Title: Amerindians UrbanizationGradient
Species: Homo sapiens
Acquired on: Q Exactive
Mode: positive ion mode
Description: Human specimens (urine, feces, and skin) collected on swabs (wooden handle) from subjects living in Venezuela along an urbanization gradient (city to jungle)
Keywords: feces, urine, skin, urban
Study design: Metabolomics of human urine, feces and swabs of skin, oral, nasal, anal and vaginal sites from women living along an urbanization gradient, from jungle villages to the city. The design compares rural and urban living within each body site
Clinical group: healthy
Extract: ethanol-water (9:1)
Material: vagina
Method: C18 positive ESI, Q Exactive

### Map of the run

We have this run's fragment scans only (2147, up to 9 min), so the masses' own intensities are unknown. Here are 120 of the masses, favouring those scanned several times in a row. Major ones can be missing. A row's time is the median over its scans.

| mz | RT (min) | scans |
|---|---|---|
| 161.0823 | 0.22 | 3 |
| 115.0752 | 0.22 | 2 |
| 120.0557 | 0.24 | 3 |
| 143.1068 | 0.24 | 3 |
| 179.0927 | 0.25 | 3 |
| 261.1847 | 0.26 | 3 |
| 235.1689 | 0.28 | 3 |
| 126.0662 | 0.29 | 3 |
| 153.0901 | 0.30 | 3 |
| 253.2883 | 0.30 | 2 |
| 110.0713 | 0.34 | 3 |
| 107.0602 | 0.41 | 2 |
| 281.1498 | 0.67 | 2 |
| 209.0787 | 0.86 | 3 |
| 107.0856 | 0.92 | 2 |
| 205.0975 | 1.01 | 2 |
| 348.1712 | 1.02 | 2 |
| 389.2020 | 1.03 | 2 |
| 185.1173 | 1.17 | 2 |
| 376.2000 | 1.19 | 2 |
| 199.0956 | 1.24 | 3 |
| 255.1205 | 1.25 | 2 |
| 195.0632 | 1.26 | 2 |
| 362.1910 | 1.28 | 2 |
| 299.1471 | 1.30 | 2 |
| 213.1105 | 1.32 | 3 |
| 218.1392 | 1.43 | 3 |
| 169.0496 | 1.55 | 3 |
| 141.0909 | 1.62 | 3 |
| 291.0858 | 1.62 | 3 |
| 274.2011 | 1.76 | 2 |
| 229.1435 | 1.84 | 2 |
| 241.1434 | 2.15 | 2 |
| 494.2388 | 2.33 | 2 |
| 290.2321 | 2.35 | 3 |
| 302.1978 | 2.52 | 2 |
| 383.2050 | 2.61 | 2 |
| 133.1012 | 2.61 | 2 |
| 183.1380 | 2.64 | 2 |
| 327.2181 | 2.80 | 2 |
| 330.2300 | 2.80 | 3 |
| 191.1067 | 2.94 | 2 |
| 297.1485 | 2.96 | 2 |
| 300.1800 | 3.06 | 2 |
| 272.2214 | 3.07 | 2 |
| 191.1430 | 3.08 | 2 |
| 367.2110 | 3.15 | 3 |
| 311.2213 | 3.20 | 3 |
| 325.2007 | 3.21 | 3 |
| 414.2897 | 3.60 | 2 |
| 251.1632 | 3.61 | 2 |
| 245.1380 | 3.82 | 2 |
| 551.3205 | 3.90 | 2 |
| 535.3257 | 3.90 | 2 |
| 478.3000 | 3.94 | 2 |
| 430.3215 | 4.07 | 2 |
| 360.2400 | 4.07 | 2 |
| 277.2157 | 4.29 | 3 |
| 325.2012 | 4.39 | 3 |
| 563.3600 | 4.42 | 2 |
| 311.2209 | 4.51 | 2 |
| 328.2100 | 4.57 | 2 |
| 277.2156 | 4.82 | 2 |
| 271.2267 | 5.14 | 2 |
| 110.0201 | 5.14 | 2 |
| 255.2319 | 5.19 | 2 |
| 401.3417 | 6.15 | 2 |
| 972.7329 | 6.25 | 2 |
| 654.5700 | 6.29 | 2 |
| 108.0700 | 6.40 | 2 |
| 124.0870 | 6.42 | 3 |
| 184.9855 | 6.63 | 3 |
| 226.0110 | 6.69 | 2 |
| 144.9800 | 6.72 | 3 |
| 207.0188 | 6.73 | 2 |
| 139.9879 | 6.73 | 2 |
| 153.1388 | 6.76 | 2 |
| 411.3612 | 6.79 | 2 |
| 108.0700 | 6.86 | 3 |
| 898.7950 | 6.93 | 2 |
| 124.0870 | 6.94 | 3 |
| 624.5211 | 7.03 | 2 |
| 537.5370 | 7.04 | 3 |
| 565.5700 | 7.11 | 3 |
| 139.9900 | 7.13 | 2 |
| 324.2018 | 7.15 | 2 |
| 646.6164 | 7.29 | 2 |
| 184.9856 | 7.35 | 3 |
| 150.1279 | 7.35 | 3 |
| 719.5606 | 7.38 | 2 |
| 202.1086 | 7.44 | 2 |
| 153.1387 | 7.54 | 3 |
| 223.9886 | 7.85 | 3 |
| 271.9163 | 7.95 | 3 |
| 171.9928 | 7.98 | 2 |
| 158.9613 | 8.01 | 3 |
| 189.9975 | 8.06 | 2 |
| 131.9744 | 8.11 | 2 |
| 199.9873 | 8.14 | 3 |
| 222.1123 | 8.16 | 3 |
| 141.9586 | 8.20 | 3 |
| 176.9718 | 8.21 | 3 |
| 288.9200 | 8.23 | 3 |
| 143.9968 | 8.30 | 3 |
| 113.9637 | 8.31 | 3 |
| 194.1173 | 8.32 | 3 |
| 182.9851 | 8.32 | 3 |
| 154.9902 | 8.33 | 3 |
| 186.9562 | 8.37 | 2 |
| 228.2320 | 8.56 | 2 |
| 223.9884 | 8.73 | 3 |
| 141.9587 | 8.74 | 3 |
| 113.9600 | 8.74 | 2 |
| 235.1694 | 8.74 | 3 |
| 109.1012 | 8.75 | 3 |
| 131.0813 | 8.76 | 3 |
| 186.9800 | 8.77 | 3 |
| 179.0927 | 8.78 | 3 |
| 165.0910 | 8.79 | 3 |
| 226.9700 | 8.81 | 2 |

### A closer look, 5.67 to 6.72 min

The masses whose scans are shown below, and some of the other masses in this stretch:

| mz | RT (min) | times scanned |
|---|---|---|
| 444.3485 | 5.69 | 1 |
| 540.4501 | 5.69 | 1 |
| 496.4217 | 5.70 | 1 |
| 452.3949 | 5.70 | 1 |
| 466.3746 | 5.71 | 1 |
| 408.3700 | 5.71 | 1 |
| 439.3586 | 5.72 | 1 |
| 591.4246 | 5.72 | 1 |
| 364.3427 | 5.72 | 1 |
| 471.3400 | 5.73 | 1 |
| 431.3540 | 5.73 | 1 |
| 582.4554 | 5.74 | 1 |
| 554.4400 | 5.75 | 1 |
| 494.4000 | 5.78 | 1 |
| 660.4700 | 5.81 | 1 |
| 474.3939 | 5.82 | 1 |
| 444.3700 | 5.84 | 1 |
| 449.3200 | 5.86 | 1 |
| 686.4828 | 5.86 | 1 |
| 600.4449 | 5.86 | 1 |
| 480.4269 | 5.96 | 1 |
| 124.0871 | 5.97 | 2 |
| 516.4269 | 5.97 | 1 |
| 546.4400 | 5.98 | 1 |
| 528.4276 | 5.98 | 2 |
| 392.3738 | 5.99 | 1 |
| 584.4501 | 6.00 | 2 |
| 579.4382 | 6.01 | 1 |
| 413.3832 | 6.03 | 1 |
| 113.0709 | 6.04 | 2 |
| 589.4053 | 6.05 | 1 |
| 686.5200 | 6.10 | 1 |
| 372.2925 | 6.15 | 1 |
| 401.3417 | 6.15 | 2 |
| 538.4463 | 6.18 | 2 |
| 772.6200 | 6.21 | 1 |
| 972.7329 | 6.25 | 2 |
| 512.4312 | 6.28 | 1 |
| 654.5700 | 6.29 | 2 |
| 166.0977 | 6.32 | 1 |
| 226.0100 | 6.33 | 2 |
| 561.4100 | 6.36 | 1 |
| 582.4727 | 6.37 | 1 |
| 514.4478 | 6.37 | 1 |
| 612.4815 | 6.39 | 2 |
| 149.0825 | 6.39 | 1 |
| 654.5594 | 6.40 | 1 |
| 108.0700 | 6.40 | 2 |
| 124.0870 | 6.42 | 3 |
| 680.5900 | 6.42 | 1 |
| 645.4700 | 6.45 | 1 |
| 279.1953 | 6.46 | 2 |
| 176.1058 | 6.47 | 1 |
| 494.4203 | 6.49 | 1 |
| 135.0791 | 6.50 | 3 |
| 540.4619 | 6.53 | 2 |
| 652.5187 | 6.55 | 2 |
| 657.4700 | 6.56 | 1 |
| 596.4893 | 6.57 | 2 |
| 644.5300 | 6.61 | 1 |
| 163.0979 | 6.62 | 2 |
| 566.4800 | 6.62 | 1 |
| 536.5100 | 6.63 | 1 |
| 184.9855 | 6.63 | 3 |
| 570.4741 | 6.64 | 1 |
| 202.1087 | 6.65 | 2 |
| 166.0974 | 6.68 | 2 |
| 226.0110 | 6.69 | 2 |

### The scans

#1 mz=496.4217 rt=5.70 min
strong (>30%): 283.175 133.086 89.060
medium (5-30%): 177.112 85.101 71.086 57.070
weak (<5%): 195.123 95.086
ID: Ion C26H58NO7+, likely [M+NH4]+ of C26H54O7; structure open. (p = 0.89).
Peak assignments: 57.070 C4H9+ | 71.086 C5H11+ | 85.101 C6H13+ | 283.175 C12H27O7+

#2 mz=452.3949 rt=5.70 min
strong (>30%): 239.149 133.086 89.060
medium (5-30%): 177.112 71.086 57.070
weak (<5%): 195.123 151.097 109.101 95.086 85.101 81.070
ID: [M+NH4]+ of C24H50O6; probably CCCCCCCCCCCCCCOCCOCCOCCOCCOCCO or a near isomer. (p = 0.74). Likely class: Organooxygen compounds.
Peak assignments: 57.070 C4H9+ | 71.086 C5H11+ | 81.070 C6H9+ | 85.101 C6H13+ | 95.086 C7H11+ | 151.097 C6H15O4+ | 195.123 C8H19O5+ | 239.149 C10H23O6+

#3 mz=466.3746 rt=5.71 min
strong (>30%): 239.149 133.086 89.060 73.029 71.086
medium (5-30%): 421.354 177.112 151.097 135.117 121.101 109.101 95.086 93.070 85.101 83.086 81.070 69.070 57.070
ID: Ion C24H52NO7+, likely [M+NH4]+ of C24H48O7; structure open. A better scan would help confirm this. (p = 0.83).
Peak assignments: 57.070 C4H9+ | 69.070 C5H9+ | 71.086 C5H11+ | 73.029 C3H5O2+ | 81.070 C6H9+ | 83.086 C6H11+ | 85.101 C6H13+ | 93.070 C7H9+ | 95.086 C7H11+ | 109.101 C8H13+ | 135.117 C10H15+ | 151.097 C6H15O4+ | 239.149 C10H23O6+ | 421.354 C23H49O6+ (loss of CH3NO)
Chance of each structure for C24H48O7 [M+NH4]+: CCCCCCCCCCCCCC(=O)OCCOCCOCCOCCOCCO 6% | CCCCCCCCCCCCCOCCOCCOCCOCCOCCOC=O (in silico) 5% | CCCCCCCCCCCCOCCOCCOCCOCCOCCOC(C)=O 3% | other 86%

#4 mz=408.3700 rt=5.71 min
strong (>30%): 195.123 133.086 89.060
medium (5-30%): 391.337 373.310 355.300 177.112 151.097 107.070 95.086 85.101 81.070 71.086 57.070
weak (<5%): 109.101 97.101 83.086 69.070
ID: [M+NH4]+ of C22H46O5; a weak lead is 2-[2-[2-(2-tetradecoxyethoxy)ethoxy]ethoxy]ethanol, CCCCCCCCCCCCCCOCCOCCOCCOCCO or something close to it. (p = 0.61). Likely class: Organooxygen compounds.
Peak assignments: 57.070 C4H9+ | 69.070 C5H9+ | 71.086 C5H11+ | 81.070 C6H9+ | 85.101 C6H13+ | 95.086 C7H11+ | 107.070 C4H11O3+ | 109.101 C8H13+ | 151.097 C6H15O4+ | 195.123 C8H19O5+

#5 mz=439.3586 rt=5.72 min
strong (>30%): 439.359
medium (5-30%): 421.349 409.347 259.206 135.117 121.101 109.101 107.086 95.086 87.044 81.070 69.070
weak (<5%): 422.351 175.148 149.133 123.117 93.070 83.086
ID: Ion formula probably C30H47O2+. A better scan would help confirm this. (p = 0.80).
Peak assignments: 69.070 C5H9+ | 81.070 C6H9+ | 83.086 C6H11+ | 87.044 C4H7O2+ | 93.070 C7H9+ | 95.086 C7H11+ | 107.086 C8H11+ | 109.101 C8H13+ | 123.117 C9H15+ | 135.117 C10H15+ | 149.133 C11H17+ | 175.148 C13H19+ | 259.206 C18H27O+ | 409.347 C29H45O+ (loss of CH2O) | 421.349 C30H45O+ (loss of H2O) | 439.359 C30H47O2+ precursor

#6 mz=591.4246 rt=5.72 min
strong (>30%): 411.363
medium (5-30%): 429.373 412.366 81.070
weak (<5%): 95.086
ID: [M+H]+ of C35H58O7; a weak lead is CCC(CCC(C)C1CCC2C3C(=O)C=C4CC(OC5OC(CO)C(O)C(O)C5O)CCC4(C)C3CCC12C)C(C)C or something close to it. (p = 0.67). Likely class: Steroids and steroid derivatives.
Peak assignments: 81.070 C6H9+ | 95.086 C7H11+ | 411.363 C29H47O+ | 429.373 C29H49O2+

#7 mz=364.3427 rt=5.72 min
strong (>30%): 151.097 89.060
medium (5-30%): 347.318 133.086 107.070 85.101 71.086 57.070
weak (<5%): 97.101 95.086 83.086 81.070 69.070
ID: [M+NH4]+ of C20H42O4; a weak lead is 2-[2-(2-tetradecoxyethoxy)ethoxy]ethanol, CCCCCCCCCCCCCCOCCOCCOCCO or something close to it. (p = 0.59). Likely class: Organooxygen compounds.
Peak assignments: 57.070 C4H9+ | 69.070 C5H9+ | 71.086 C5H11+ | 81.070 C6H9+ | 85.101 C6H13+ | 95.086 C7H11+ | 107.070 C4H11O3+ | 151.097 C6H15O4+ | 347.318 C20H43O4+ (loss of NH3)

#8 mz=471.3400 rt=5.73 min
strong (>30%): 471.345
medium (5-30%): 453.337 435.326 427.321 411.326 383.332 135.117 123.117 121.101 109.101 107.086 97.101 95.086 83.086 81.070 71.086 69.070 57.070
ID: Fragments with one fitting formula: 135.117 C10H15+, 123.117 C9H15+, 109.101 C8H13+, 107.086 C8H11+, 97.101 C7H13+, 95.086 C7H11+, 83.086 C6H11+, 81.070 C6H9+, 71.086 C5H11+, 69.070 C5H9+, 57.070 C4H9+.

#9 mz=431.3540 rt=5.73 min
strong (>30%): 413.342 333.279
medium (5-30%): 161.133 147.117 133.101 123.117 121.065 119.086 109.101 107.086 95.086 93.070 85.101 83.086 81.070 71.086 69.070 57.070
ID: Ion formula probably C28H47O3+. (p = 0.81).
Peak assignments: 57.070 C4H9+ | 69.070 C5H9+ | 71.086 C5H11+ | 81.070 C6H9+ | 83.086 C6H11+ | 85.101 C6H13+ | 93.070 C7H9+ | 95.086 C7H11+ | 107.086 C8H11+ | 109.101 C8H13+ | 119.086 C9H11+ | 121.065 C8H9O+ | 123.117 C9H15+ | 147.117 C11H15+ | 161.133 C12H17+ | 333.279 C22H37O2+ (loss of C6H10O) | 413.342 C28H45O2+ (loss of H2O)

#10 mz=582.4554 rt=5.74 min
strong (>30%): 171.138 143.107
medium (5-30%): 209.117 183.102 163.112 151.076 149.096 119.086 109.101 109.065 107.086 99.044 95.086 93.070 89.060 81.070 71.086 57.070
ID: [M+NH4]+ of C30H60O9; a weak lead is CCCCCCCCCCCCCCCC(=O)OCCOCCOCCOCCOCCOCCOCCO or something close to it. A better scan would help confirm this. (p = 0.65).
Peak assignments: 57.070 C4H9+ | 71.086 C5H11+ | 81.070 C6H9+ | 89.060 C4H9O2+ | 93.070 C7H9+ | 95.086 C7H11+ | 99.044 C5H7O2+ | 107.086 C8H11+ | 109.065 C7H9O+ | 109.101 C8H13+ | 119.086 C9H11+ | 143.107 C8H15O2+ | 149.096 C10H13O+ | 151.076 C9H11O2+ | 163.112 C11H15O+ | 171.138 C10H19O2+ | 183.102 C10H15O3+ | 209.117 C12H17O3+

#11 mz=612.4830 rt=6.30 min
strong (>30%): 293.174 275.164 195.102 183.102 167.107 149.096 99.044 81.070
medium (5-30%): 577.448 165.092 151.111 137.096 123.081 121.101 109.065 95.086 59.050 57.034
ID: Ion formula probably C35H66NO7+. (p = 0.58).
Peak assignments: 57.034 C3H5O+ | 59.050 C3H7O+ | 81.070 C6H9+ | 95.086 C7H11+ | 99.044 C5H7O2+ | 109.065 C7H9O+ | 137.096 C9H13O+ | 149.096 C10H13O+ | 151.111 C10H15O+ | 165.092 C10H13O2+ | 167.107 C10H15O2+ | 183.102 C10H15O3+ | 195.102 C11H15O3+ | 275.164 C17H23O3+ | 293.174 C17H25O4+ | 577.448 C35H61O6+ (loss of H2O + NH3)

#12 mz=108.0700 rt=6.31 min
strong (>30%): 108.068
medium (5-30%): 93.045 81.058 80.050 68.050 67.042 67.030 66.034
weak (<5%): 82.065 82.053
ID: Fragments with one fitting formula: 93.045 C5H5N2+, 80.050 C5H6N+, 68.050 C4H6N+, 67.030 C3H3N2+, 66.034 C4H4N+.

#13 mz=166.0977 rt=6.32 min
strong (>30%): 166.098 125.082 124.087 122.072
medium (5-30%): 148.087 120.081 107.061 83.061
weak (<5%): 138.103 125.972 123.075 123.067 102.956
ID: Ion C8H12N3O+, likely [M+H]+ of C8H11N3O; structure open. (p = 0.88).
Peak assignments: 83.061 C4H7N2+ (loss of C4H5NO) | 107.061 C6H7N2+ (loss of C2H5NO) | 122.072 C6H8N3+ (loss of C2H4O) | 124.087 C6H10N3+ (loss of C2H2O) | 138.103 C7H12N3+ (loss of CO) | 148.087 C8H10N3+ (loss of H2O) | 166.098 C8H12N3O+ precursor
Chance of each structure for C8H11N3O [M+H]+: N-[(2-methylpyrimidin-4-yl)methyl]acetamide, CC(=O)NCc1ccnc(C)n1 5% | CC(=O)Cc1cnc(C)nc1N (in silico) 5% | Cc1ncc(CCC=O)c(N)n1 (in silico) 3% | other 87%

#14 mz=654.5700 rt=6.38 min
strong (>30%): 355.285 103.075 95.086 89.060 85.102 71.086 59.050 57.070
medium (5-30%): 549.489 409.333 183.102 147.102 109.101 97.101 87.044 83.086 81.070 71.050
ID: Ion formula probably C39H76NO6+.
Peak assignments: 57.070 C4H9+ | 59.050 C3H7O+ | 71.050 C4H7O+ | 71.086 C5H11+ | 81.070 C6H9+ | 83.086 C6H11+ | 85.102 C6H13+ | 87.044 C4H7O2+ | 95.086 C7H11+ | 97.101 C7H13+ | 103.075 C5H11O2+ | 109.101 C8H13+ | 147.102 C7H15O3+ | 183.102 C10H15O3+ | 355.285 C21H39O4+ | 409.333 C25H45O4+ | 549.489 C35H65O4+

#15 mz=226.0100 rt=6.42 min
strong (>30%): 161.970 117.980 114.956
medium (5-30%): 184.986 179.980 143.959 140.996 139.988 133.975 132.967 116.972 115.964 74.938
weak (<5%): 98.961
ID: Reads as inorganic or metal-containing ion. (p = 0.80)

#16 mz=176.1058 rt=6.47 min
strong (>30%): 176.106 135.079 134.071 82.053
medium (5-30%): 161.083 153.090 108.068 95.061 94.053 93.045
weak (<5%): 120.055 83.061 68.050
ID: Unknown.

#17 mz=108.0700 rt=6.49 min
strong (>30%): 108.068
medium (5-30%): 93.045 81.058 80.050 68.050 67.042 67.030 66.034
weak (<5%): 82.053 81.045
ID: Fragments with one fitting formula: 93.045 C5H5N2+, 81.045 C4H5N2+, 80.050 C5H6N+, 68.050 C4H6N+, 67.030 C3H3N2+, 66.034 C4H4N+.

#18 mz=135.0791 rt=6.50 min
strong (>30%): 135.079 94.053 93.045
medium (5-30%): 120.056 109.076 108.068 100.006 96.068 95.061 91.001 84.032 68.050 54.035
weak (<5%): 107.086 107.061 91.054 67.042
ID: Precursor loses HCN to 108.068. Fragments with one fitting formula: 107.086 C8H11+, 107.061 C6H7N2+, 95.061 C5H7N2+, 93.045 C5H5N2+, 68.050 C4H6N+.

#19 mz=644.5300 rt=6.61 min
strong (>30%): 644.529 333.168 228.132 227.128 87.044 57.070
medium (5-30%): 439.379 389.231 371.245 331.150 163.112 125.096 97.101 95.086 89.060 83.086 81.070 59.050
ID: Fragments with one fitting formula: 97.101 C7H13+, 95.086 C7H11+, 89.060 C4H9O2+, 87.044 C4H7O2+, 83.086 C6H11+, 81.070 C6H9+, 59.050 C3H7O+, 57.070 C4H9+.

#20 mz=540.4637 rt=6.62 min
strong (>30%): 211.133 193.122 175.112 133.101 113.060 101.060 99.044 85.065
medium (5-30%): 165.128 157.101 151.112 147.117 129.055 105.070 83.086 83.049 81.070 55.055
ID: Ion formula probably C32H62NO5+. (p = 0.58).
Peak assignments: 55.055 C4H7+ | 81.070 C6H9+ | 83.049 C5H7O+ | 83.086 C6H11+ | 85.065 C5H9O+ | 99.044 C5H7O2+ | 101.060 C5H9O2+ | 105.070 C8H9+ | 113.060 C6H9O2+ | 129.055 C6H9O3+ | 147.117 C11H15+ | 151.112 C10H15O+ | 157.101 C12H13+ | 165.128 C11H17O+ | 175.112 C12H15O+ | 193.122 C12H17O2+ | 211.133 C12H19O3+

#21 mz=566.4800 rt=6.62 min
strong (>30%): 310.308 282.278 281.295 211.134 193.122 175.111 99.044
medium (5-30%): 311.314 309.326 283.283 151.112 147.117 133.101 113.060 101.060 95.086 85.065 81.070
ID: Fragments with one fitting formula: 147.117 C11H15+, 95.086 C7H11+, 81.070 C6H9+.

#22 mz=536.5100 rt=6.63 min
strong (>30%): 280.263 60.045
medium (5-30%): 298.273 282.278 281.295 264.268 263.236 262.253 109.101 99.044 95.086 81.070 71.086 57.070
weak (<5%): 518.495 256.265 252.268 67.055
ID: Fragments with one fitting formula: 109.101 C8H13+, 95.086 C7H11+, 81.070 C6H9+, 71.086 C5H11+, 60.045 C2H6NO+, 57.070 C4H9+.

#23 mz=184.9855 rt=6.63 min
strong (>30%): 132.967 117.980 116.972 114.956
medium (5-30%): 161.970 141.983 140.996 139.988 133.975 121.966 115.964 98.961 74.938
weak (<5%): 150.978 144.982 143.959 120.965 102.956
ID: Reads as inorganic or metal-containing ion. (p = 0.80)

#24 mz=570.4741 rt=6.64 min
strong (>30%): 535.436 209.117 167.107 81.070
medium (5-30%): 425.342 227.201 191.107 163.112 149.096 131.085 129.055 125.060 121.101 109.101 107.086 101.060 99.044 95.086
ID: Ion formula probably C33H64NO6+. This ion alone may not settle the call. (p = 0.67).
Peak assignments: 81.070 C6H9+ | 95.086 C7H11+ | 99.044 C5H7O2+ | 101.060 C5H9O2+ | 107.086 C8H11+ | 109.101 C8H13+ | 125.060 C7H9O2+ | 129.055 C6H9O3+ | 131.085 C10H11+ | 149.096 C10H13O+ | 163.112 C11H15O+ | 167.107 C10H15O2+ | 191.107 C12H15O2+ | 209.117 C12H17O3+ | 227.201 C14H27O2+ | 535.436 C33H59O5+ (loss of H2O + NH3)

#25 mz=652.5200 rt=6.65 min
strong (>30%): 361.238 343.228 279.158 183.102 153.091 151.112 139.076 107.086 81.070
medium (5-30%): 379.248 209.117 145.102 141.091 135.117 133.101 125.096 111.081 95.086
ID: Fragments with one fitting formula: 145.102 C11H13+, 135.117 C10H15+, 107.086 C8H11+, 95.086 C7H11+, 81.070 C6H9+.

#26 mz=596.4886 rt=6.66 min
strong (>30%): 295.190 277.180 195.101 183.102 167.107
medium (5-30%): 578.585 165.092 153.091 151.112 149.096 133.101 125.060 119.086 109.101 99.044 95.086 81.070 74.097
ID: Ion C35H66NO6+, likely [M+NH4]+ of C35H62O6; structure open. (p = 0.90).
Peak assignments: 81.070 C6H9+ | 95.086 C7H11+ | 99.044 C5H7O2+ | 109.101 C8H13+ | 119.086 C9H11+ | 125.060 C7H9O2+ | 149.096 C10H13O+ | 151.112 C10H15O+ | 153.091 C9H13O2+ | 165.092 C10H13O2+ | 167.107 C10H15O2+ | 183.102 C10H15O3+ | 195.101 C11H15O3+ | 277.180 C17H25O3+ | 295.190 C17H27O4+

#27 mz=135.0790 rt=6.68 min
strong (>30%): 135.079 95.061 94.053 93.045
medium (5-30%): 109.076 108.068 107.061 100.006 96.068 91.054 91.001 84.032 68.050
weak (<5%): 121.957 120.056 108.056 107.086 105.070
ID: Precursor loses HCN to 108.068. Fragments with one fitting formula: 107.061 C6H7N2+, 95.061 C5H7N2+, 93.045 C5H5N2+, 91.054 C7H7+, 68.050 C4H6N+.

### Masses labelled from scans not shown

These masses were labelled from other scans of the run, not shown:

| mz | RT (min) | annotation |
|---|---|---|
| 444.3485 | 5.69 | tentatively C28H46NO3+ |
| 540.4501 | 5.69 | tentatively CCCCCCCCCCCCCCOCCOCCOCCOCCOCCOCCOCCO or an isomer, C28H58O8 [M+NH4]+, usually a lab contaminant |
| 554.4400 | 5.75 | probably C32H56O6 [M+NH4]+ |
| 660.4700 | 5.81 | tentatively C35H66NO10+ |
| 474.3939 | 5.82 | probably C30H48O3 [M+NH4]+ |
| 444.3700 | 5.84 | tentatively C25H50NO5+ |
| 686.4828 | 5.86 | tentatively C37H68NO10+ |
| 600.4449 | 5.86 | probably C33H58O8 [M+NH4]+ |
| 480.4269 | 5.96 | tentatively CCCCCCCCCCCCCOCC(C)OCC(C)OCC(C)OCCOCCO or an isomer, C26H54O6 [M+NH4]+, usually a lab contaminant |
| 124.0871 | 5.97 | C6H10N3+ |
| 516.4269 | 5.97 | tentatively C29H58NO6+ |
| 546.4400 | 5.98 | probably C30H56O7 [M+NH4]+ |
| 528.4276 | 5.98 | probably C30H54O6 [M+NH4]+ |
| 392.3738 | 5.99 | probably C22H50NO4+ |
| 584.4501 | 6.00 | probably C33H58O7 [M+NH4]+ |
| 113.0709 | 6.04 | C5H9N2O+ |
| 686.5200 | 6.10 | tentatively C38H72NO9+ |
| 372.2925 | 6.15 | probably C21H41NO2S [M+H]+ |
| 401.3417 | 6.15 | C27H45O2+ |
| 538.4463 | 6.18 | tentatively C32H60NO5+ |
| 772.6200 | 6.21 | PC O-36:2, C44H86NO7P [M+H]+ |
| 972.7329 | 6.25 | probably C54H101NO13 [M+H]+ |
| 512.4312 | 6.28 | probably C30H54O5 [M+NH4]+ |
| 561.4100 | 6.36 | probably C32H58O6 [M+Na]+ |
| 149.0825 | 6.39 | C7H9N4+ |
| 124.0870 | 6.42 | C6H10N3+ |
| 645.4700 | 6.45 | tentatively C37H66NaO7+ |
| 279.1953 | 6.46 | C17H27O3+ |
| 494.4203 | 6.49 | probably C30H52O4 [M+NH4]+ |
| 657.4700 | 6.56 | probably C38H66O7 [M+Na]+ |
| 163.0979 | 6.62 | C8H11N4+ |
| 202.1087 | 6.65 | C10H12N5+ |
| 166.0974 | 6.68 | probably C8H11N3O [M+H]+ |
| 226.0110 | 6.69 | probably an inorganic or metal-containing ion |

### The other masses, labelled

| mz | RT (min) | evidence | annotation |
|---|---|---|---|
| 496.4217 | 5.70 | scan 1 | probably C26H54O7 [M+NH4]+, in a PEG-type series, so probably a contaminant |
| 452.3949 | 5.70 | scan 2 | likely CCCCCCCCCCCCCCOCCOCCOCCOCCOCCO or an isomer, C24H50O6 [M+NH4]+, usually a lab contaminant |
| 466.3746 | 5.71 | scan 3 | probably C24H48O7 [M+NH4]+ |
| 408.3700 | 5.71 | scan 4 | tentatively 2-[2-[2-(2-tetradecoxyethoxy)ethoxy]ethoxy]ethanol or an isomer, C22H46O5 [M+NH4]+, usually a lab contaminant |
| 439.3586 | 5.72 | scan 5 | tentatively C30H47O2+ |
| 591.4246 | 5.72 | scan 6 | tentatively CCC(CCC(C)C1CCC2C3C(=O)C=C4CC(OC5OC(CO)C(O)C(O)C5O)CCC4(C)C3CCC12C)C(C)C or an isomer, C35H58O7 [M+H]+ |
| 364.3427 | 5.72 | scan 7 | tentatively 2-[2-(2-tetradecoxyethoxy)ethoxy]ethanol or an isomer, C20H42O4 [M+NH4]+, usually a lab contaminant |
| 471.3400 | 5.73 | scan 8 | unassigned |
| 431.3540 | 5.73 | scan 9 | tentatively C28H47O3+ |
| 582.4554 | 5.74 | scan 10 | tentatively CCCCCCCCCCCCCCCC(=O)OCCOCCOCCOCCOCCOCCOCCO or an isomer, C30H60O9 [M+NH4]+, usually a lab contaminant |
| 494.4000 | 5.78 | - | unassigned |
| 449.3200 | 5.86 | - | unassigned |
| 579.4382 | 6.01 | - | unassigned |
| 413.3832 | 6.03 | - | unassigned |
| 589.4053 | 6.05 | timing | probably [M+Na]+ of the molecule that gives 584.4501 (C33H58O7) |
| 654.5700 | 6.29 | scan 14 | tentatively C39H76NO6+ |
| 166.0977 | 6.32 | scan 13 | probably C8H11N3O [M+H]+ |
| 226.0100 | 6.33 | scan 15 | probably an inorganic or metal-containing ion |
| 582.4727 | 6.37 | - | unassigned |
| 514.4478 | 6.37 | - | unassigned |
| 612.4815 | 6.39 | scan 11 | tentatively C35H66NO7+ |
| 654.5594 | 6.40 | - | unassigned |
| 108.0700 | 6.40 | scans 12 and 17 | unassigned |
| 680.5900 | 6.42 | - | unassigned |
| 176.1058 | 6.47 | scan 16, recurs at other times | unassigned (perhaps background, or a peak's tail) |
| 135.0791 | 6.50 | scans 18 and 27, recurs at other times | unassigned (perhaps background, or a peak's tail) |
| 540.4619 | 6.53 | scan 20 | tentatively C32H62NO5+ |
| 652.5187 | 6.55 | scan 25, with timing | probably [M+NH4]+ of the molecule that gives 657.4700 (C38H66O7) |
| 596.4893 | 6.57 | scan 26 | probably C35H62O6 [M+NH4]+ |
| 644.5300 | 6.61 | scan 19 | unassigned |
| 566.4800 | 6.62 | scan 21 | unassigned |
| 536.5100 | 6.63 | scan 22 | unassigned |
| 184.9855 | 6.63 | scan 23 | probably an inorganic or metal-containing ion |
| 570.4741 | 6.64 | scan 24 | tentatively C33H64NO6+ |

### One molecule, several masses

- At 6.00 min, 2 masses probably come from one molecule, C33H58O7: 584.4501 [M+NH4]+ and 589.4053 [M+Na]+.
- At 6.56 min, 2 masses probably come from one molecule, C38H66O7: 657.4700 [M+Na]+ and 652.5187 [M+NH4]+.